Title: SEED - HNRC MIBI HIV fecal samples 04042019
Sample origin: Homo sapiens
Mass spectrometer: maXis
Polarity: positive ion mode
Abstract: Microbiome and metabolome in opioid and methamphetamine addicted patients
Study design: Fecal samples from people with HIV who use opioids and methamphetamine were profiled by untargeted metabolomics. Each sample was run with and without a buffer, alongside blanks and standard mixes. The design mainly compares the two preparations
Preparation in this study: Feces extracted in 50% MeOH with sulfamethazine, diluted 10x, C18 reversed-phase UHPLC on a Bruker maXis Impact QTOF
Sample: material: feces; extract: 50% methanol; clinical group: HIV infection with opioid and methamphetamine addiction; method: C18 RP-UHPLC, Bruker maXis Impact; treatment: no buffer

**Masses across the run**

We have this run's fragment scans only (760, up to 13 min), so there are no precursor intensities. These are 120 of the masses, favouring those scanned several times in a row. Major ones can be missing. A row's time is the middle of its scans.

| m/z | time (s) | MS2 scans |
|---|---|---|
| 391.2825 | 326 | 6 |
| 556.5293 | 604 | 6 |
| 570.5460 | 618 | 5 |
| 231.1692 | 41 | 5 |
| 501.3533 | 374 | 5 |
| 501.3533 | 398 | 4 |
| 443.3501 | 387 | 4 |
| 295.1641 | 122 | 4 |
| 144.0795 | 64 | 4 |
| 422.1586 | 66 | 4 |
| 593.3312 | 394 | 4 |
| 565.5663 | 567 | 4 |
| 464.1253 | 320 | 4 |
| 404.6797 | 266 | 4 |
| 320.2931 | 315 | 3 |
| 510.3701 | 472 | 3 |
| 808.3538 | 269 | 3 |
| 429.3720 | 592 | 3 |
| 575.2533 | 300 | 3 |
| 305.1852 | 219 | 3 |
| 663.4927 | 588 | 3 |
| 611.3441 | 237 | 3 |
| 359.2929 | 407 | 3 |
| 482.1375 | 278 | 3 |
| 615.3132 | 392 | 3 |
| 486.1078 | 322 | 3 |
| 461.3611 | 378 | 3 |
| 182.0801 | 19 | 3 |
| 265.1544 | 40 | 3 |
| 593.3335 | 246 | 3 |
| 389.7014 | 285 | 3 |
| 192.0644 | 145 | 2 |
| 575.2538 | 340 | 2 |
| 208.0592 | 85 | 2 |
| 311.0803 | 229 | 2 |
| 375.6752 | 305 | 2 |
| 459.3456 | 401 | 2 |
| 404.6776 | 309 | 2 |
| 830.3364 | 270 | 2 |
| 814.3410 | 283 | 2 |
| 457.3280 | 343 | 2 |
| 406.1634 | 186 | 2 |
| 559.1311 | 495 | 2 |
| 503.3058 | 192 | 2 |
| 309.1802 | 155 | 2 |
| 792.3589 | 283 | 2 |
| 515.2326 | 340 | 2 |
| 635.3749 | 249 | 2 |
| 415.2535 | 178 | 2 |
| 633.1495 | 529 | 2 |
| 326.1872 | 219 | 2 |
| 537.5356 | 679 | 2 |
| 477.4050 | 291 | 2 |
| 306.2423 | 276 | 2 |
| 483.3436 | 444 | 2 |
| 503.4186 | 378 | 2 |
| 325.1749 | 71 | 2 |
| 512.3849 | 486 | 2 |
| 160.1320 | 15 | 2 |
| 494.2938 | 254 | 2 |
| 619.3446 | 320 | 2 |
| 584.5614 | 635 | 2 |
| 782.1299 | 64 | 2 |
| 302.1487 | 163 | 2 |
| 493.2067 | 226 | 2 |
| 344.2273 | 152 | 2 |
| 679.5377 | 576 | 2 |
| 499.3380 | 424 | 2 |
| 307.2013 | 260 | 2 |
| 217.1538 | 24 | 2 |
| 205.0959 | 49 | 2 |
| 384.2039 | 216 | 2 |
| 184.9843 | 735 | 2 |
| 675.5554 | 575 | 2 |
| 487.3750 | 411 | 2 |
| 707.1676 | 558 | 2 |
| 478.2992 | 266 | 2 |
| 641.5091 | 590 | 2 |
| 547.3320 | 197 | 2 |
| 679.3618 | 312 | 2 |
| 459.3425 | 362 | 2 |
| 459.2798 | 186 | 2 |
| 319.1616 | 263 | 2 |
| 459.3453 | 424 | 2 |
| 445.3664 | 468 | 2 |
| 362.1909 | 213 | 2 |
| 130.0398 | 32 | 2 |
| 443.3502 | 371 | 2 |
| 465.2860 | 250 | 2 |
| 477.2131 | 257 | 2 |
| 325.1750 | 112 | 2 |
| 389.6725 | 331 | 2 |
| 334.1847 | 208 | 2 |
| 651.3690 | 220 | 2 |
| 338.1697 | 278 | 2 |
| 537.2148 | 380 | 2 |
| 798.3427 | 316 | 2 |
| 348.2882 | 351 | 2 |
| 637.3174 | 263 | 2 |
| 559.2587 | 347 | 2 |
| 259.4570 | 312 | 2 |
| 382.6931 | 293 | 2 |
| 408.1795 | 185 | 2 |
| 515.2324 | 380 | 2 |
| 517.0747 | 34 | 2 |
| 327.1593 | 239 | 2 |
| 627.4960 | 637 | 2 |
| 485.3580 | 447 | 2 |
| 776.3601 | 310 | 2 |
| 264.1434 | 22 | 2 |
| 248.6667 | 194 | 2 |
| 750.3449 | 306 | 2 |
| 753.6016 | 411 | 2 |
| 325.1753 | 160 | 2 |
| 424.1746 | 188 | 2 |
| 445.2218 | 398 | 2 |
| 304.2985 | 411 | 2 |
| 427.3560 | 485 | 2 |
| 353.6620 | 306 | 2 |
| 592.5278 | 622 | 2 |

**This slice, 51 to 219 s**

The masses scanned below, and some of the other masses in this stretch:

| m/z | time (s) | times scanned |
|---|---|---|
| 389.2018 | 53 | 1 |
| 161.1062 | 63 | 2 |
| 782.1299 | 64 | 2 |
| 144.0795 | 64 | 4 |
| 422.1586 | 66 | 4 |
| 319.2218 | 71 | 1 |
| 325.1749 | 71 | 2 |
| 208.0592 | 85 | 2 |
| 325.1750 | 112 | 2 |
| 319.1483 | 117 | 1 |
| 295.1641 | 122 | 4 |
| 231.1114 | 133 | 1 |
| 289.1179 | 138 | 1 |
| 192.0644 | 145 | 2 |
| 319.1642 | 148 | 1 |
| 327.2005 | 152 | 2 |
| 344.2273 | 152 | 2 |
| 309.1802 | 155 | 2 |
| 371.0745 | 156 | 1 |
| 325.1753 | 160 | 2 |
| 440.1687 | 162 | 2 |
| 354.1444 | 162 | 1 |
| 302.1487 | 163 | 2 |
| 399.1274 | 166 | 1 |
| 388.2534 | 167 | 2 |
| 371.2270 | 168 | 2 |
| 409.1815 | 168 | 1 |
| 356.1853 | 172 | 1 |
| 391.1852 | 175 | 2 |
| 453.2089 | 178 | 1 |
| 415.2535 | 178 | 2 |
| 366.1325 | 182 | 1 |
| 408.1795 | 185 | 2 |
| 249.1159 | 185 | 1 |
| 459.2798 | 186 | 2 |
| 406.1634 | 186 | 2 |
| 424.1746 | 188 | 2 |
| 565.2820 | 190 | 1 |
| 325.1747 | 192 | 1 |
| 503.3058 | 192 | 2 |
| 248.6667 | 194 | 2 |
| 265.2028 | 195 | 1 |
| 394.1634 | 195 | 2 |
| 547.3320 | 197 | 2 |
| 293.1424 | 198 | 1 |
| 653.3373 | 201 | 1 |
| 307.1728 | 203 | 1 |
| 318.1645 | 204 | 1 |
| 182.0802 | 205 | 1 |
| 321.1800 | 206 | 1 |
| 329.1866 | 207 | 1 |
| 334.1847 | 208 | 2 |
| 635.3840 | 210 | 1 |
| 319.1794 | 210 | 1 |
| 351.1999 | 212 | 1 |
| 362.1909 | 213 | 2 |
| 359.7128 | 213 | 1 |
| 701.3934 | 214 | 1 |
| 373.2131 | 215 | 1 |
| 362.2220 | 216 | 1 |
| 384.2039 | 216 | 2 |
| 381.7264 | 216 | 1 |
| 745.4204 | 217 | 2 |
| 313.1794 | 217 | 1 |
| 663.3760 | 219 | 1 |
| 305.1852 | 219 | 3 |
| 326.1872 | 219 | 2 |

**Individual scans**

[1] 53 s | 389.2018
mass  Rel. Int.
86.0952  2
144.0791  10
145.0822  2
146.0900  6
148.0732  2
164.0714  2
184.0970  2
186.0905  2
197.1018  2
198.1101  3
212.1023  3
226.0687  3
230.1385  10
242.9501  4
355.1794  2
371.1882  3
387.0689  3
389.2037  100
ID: Ranked ion formulas (unconfirmed): C16H29N4O7+ 0.10. Mass differences fit H2O to 371.1882. By mass alone: 146.0900 C5H12N3O2+, 144.0791 C10H10N+, 86.0952 C5H12N+. Often a marker: 86.0952 (leucine or isoleucine immonium); isomers are possible.

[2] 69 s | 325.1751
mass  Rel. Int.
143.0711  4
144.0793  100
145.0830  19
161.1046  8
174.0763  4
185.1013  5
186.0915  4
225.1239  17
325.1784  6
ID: By mass alone: 144.0793 C10H10N+.

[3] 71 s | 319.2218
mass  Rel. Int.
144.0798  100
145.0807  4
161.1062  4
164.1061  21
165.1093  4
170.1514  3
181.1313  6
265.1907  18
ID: Ranked ion formulas (unconfirmed): C15H31N2O5+ 0.33. By mass alone: 144.0798 C10H10N+.

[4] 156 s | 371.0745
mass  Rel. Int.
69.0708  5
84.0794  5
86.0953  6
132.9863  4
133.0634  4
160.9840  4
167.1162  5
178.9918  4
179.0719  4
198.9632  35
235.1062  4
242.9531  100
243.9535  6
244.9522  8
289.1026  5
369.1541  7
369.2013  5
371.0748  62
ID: By mass alone: 86.0953 C5H12N+, 84.0794 C5H10N+.

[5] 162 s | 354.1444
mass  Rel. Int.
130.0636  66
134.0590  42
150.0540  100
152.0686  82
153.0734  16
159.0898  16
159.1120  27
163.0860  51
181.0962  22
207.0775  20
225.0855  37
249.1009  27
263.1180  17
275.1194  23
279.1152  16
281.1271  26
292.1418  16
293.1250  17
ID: Reads as metal adduct ion.

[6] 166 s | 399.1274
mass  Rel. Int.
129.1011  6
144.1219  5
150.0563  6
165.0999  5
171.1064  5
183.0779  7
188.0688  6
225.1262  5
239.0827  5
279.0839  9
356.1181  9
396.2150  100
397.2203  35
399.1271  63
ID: Best ion formula, uncertain: C17H20N4NaO6+. A better scan would help confirm this. Much of the strong signal is not assigned to this ion.

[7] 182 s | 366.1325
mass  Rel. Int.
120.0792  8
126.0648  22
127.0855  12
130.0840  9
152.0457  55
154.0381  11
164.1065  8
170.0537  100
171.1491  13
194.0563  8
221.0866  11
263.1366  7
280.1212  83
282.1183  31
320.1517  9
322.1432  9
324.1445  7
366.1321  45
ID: By mass alone: 164.1065 C10H14NO+, 120.0792 C8H10N+.

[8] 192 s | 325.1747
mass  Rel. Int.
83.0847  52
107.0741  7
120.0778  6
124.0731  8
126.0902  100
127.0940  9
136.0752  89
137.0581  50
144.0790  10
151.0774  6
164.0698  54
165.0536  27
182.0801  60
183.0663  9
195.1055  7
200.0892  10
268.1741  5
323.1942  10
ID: Best ion formula, uncertain: C16H25N2O5+.
Peak assignments:
m/z 83.0847 C6H11+
m/z 126.0902 C7H12NO+
m/z 136.0752 C8H10NO+
m/z 137.0581 C8H9O2+
m/z 144.0790 C10H10N+
m/z 164.0698 C9H10NO2+
m/z 165.0536 C9H9O3+
m/z 182.0801 C9H12NO3+
m/z 200.0892 C9H14NO4+

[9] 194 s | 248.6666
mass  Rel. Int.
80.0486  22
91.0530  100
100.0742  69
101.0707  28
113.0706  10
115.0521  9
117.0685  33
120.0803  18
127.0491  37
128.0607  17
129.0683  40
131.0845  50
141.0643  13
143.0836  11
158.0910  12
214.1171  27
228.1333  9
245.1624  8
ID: No confident match or formula.

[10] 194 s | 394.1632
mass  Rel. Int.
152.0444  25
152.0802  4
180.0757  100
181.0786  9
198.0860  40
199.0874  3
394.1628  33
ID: Ranked ion formulas (unconfirmed): C15H28N3O7S+ 0.19.

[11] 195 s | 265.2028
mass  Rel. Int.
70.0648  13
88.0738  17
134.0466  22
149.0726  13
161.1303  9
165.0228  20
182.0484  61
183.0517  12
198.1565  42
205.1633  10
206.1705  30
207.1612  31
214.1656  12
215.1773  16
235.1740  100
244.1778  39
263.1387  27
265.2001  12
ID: By mass alone: 88.0738 C4H10NO+, 70.0648 C4H8N+.

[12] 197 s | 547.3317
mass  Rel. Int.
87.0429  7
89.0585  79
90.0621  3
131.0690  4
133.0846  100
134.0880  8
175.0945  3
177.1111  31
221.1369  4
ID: Tentatively dodecaethylene glycol, OCCOCCOCCOCCOCCOCCOCCOCCOCCOCCOCCOCCO (C24H50O13, [M+H]+). Class: Organooxygen compounds.
Peak assignments:
m/z 87.0429 C4H7O2+
m/z 89.0585 C4H9O2+
m/z 131.0690 C6H11O3+
m/z 133.0846 C6H13O3+
m/z 177.1111 C8H17O4+
m/z 221.1369 C10H21O5+
Possible structures for C24H50O13 [M+H]+ (probability):
0.70 dodecaethylene glycol, OCCOCCOCCOCCOCCOCCOCCOCCOCCOCCOCCOCCO
0.30 not listed

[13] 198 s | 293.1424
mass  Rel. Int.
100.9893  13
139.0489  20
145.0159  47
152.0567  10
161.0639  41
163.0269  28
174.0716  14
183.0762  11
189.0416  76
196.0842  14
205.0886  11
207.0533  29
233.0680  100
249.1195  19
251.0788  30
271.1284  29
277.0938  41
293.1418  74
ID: Likely calcium adduct ion: CaC15H25O3+.

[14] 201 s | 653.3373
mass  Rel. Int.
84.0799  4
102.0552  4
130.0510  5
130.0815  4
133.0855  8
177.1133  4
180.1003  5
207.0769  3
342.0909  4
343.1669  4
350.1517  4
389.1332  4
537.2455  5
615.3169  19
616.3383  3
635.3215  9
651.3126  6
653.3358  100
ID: Mass differences fit H2O to 635.3215. By mass alone: 102.0552 C4H8NO2+, 84.0799 C5H10N+. Often a marker: 84.0799 (lysine or pipecolate immonium); isomers are possible.

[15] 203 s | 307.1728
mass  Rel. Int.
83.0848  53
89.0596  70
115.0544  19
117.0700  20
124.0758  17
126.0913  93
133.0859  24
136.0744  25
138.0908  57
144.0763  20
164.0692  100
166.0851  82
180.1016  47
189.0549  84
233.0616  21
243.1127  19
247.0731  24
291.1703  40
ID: By mass alone: 138.0908 C8H12NO+, 126.0913 C7H12NO+, 117.0700 C9H9+, 89.0596 C4H9O2+, 83.0848 C6H11+. Often a marker: 89.0596 (polyethylene glycol unit); isomers are possible.

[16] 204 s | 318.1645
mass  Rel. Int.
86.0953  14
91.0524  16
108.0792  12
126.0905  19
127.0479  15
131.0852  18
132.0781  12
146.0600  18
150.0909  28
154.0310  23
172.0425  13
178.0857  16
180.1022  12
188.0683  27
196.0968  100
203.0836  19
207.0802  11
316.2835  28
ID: Best ion formula, uncertain: C13H24N3O6+. This spectrum alone may not be enough to confirm it.

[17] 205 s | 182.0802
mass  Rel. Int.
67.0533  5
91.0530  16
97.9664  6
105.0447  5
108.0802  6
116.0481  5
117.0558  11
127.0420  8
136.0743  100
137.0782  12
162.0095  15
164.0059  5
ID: Likely formula C9H11NO3 ([M+H]+, ion C9H12NO3+).
Peak assignments:
m/z 67.0533 C5H7+
m/z 91.0530 C7H7+ (loss of C2H5NO3)
m/z 108.0802 C7H10N+ (loss of C2H2O3)
m/z 116.0481 C8H6N+
m/z 136.0743 C8H10NO+ (loss of CH2O2)

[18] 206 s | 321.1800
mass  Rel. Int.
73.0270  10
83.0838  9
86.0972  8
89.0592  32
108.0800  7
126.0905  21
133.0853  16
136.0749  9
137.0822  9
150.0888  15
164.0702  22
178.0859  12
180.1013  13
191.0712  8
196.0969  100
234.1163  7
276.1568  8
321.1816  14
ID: Best ion formula, uncertain: C17H25N2O4+. A better scan would help confirm this.
Peak assignments:
m/z 73.0270 C3H5O2+
m/z 83.0838 C6H11+
m/z 108.0800 C7H10N+
m/z 126.0905 C7H12NO+
m/z 136.0749 C8H10NO+
m/z 150.0888 C9H12NO+
m/z 164.0702 C9H10NO2+
m/z 180.1013 C10H14NO2+
m/z 276.1568 C16H22NO3+ (loss of CH3NO)

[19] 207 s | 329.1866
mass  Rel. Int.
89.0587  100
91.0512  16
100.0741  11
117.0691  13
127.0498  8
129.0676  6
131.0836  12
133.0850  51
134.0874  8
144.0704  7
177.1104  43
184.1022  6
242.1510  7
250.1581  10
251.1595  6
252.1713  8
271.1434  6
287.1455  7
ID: By mass alone: 117.0691 C9H9+, 89.0587 C4H9O2+. Often a marker: 89.0587 (polyethylene glycol unit); isomers are possible.

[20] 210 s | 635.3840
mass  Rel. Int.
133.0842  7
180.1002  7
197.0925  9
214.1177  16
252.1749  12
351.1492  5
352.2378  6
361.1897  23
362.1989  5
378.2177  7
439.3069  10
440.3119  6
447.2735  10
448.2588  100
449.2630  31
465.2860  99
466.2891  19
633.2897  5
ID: Ion formula C28H59O15+; adduct and structure open. A better scan would help confirm this.

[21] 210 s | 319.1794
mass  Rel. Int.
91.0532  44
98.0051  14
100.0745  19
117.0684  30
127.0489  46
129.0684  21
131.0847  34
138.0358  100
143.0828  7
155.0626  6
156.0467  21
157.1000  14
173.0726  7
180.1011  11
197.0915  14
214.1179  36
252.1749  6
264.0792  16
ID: Ranked ion formulas (unconfirmed): C13H27N4O3S+ 0.08. By mass alone: 157.1000 C12H13+, 131.0847 C10H11+, 129.0684 C10H9+, 117.0684 C9H9+, 91.0532 C7H7+. Often a marker: 91.0532 (benzyl or tropylium); isomers are possible.

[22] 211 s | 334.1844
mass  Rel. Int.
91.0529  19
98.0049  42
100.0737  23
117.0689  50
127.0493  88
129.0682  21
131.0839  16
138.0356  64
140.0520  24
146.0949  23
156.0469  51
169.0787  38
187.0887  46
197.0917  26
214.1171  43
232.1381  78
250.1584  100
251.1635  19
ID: By mass alone: 146.0949 C10H12N+, 131.0839 C10H11+, 129.0682 C10H9+, 117.0689 C9H9+, 91.0529 C7H7+. Often a marker: 91.0529 (benzyl or tropylium); isomers are possible.

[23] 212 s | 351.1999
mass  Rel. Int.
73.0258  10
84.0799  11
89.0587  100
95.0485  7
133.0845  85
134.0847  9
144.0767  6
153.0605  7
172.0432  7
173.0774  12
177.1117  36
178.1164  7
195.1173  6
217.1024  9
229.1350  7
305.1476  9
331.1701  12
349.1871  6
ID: By mass alone: 89.0587 C4H9O2+, 84.0799 C5H10N+. Often a marker: 89.0587 (polyethylene glycol unit); isomers are possible.

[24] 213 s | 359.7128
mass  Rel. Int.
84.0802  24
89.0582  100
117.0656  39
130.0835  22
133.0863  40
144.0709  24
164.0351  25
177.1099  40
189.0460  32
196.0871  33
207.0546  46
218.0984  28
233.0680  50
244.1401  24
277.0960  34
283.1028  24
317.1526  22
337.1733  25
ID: By mass alone: 89.0582 C4H9O2+, 84.0802 C5H10N+. Often a marker: 89.0582 (polyethylene glycol unit), 84.0802 (lysine or pipecolate immonium); isomers are possible.

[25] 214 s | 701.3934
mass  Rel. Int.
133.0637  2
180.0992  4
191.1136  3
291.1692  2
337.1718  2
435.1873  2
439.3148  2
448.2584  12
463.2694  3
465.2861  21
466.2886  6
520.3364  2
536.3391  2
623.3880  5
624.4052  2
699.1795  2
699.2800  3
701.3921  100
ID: Best ion formula, uncertain: C30H62NaO16+. This ion alone may not settle the call.

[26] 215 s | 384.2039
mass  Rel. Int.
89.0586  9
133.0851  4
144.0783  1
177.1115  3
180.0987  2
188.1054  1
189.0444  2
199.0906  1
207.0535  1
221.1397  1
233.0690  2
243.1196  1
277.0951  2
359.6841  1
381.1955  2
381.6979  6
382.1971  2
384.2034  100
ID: Tentatively Prenoxdiazine, c1ccc(C(Cc2noc(CCN3CCCCC3)n2)c2ccccc2)cc1 (C23H27N3O, [M+Na]+). A better scan would help confirm this.
Peak assignments:
m/z 144.0783 C10H10N+
m/z 188.1054 C12H14NO+
m/z 207.0535 C13H7N2O+
m/z 233.0690 C15H9N2O+
Possible structures for C23H27N3O [M+Na]+ (probability):
0.58 Prenoxdiazine, c1ccc(C(Cc2noc(CCN3CCCCC3)n2)c2ccccc2)cc1
0.42 not listed

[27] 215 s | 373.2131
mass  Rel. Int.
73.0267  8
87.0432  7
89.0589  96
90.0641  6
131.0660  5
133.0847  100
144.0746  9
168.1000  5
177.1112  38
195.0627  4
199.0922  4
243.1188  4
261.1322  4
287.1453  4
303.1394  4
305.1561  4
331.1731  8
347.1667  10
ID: Likely magnesium adduct ion: MgC17H35NO4S+.

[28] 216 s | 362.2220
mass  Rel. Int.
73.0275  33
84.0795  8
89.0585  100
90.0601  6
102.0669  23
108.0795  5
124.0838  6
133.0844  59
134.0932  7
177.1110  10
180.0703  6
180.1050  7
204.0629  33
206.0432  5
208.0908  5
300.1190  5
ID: Appears at about the same time as scan 26, and together they fit one molecule, C23H27N3O, as [M+Na]+ there and [M+H]+ here. Tentatively Prenoxdiazine, c1ccc(C(Cc2noc(CCN3CCCCC3)n2)c2ccccc2)cc1 or a related isomer (C23H27N3O, [M+H]+). This ion alone may not settle the call.
Peak assignments:
m/z 84.0795 C5H10N+
m/z 108.0795 C7H10N+

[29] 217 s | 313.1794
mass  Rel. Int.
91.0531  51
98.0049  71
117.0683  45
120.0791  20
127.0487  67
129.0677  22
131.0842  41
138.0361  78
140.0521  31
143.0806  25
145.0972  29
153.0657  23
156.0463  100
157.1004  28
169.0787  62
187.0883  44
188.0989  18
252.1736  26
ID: By mass alone: 157.1004 C12H13+, 131.0842 C10H11+, 120.0791 C8H10N+, 117.0683 C9H9+, 91.0531 C7H7+. Often a marker: 120.0791 (phenylalanine immonium), 91.0531 (benzyl or tropylium); isomers are possible.

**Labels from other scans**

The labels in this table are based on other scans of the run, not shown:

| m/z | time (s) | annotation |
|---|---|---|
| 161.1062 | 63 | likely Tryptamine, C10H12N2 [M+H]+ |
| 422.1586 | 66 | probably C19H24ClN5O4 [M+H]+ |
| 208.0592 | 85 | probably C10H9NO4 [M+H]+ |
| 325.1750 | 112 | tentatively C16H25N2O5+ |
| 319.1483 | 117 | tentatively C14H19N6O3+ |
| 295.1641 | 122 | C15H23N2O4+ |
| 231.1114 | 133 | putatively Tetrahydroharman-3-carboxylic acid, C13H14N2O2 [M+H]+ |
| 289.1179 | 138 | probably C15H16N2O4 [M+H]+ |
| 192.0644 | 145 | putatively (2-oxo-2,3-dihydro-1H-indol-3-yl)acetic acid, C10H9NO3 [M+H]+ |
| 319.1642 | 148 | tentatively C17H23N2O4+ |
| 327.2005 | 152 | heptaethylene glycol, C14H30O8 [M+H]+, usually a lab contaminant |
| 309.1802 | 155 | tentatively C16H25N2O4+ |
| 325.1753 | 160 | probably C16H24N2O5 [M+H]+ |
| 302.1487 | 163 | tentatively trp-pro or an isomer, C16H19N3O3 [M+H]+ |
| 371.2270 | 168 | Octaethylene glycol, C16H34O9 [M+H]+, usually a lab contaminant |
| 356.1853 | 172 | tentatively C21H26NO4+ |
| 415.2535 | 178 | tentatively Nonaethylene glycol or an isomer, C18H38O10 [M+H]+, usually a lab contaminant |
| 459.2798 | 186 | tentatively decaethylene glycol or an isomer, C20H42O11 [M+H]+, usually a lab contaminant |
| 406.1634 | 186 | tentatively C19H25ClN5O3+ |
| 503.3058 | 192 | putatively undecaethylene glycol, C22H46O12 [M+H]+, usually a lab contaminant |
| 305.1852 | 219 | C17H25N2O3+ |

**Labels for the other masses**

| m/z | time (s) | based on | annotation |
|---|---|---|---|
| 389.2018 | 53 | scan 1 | unassigned |
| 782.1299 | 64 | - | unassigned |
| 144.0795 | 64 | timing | probably [M+H-NH3]+ of the molecule that gives 161.1062 (likely Tryptamine) |
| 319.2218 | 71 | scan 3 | unassigned |
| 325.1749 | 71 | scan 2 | unassigned |
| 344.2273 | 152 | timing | probably [M+NH4]+ of the molecule that gives 327.2005 (heptaethylene glycol), usually a lab contaminant |
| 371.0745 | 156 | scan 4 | unassigned |
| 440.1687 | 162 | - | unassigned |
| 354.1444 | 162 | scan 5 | probably a metal adduct ion |
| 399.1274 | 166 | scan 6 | tentatively C17H20N4NaO6+ (the spectrum may be mixed) |
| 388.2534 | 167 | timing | probably [M+NH4]+ of the molecule that gives 371.2270 (Octaethylene glycol), usually a lab contaminant |
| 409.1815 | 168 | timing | probably [M+K]+ of the molecule that gives 371.2270 (Octaethylene glycol), usually a lab contaminant |
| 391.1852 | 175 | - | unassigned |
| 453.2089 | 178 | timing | probably [M+K]+ of the molecule that gives 415.2535 (tentatively Nonaethylene glycol or an isomer), usually a lab contaminant |
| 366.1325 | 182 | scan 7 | unassigned |
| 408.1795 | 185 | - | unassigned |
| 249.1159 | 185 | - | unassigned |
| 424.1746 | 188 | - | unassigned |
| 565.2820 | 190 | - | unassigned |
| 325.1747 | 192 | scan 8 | tentatively C16H25N2O5+ |
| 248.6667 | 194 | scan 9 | unassigned |
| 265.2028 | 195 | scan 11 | unassigned |
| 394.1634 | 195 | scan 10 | unassigned |
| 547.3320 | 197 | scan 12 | tentatively dodecaethylene glycol, C24H50O13 [M+H]+, usually a lab contaminant |
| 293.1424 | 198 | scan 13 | probably a calcium adduct ion |
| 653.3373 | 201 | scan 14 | unassigned |
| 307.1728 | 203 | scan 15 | unassigned |
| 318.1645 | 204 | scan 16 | tentatively C13H24N3O6+ |
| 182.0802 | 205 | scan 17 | probably C9H11NO3 [M+H]+ |
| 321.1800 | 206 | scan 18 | tentatively C17H25N2O4+ |
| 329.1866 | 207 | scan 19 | unassigned |
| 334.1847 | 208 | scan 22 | unassigned |
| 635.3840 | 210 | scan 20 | probably C28H59O15+, in a PEG-type series, so probably a contaminant |
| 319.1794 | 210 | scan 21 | unassigned |
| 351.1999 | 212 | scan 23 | unassigned |
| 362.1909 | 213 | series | likely a PEG-type polymer or detergent, one of a series with steps of C2H4O |
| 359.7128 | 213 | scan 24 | unassigned |
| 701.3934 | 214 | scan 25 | tentatively C30H62NaO16+ |
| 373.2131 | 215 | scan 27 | probably a magnesium adduct ion |
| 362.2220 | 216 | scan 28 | tentatively Prenoxdiazine or an isomer, C23H27N3O [M+H]+ |
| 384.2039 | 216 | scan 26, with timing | probably [M+Na]+ of the molecule that gives 362.2220 (tentatively Prenoxdiazine or an isomer) |
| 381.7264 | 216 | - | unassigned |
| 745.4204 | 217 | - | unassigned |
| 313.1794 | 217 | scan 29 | unassigned |
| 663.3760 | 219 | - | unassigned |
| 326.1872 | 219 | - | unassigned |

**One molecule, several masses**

- At 63 s, 2 masses probably come from one molecule, likely Tryptamine (C10H12N2): 161.1062 [M+H]+ and 144.0795 [M+H-NH3]+.
- At 152 s, 2 masses probably come from one molecule, heptaethylene glycol (C14H30O8), usually a lab contaminant: 327.2005 [M+H]+ and 344.2273 [M+NH4]+.
- At 168 s, 3 masses probably come from one molecule, Octaethylene glycol (C16H34O9), usually a lab contaminant: 371.2270 [M+H]+, 388.2534 [M+NH4]+ and 409.1815 [M+K]+.
- At 178 s, 2 masses probably come from one molecule, tentatively Nonaethylene glycol or an isomer (C18H38O10), usually a lab contaminant: 415.2535 [M+H]+ and 453.2089 [M+K]+.
- At 216 s, 2 masses probably come from one molecule, tentatively Prenoxdiazine or an isomer (C23H27N3O): 362.2220 [M+H]+ and 384.2039 [M+Na]+.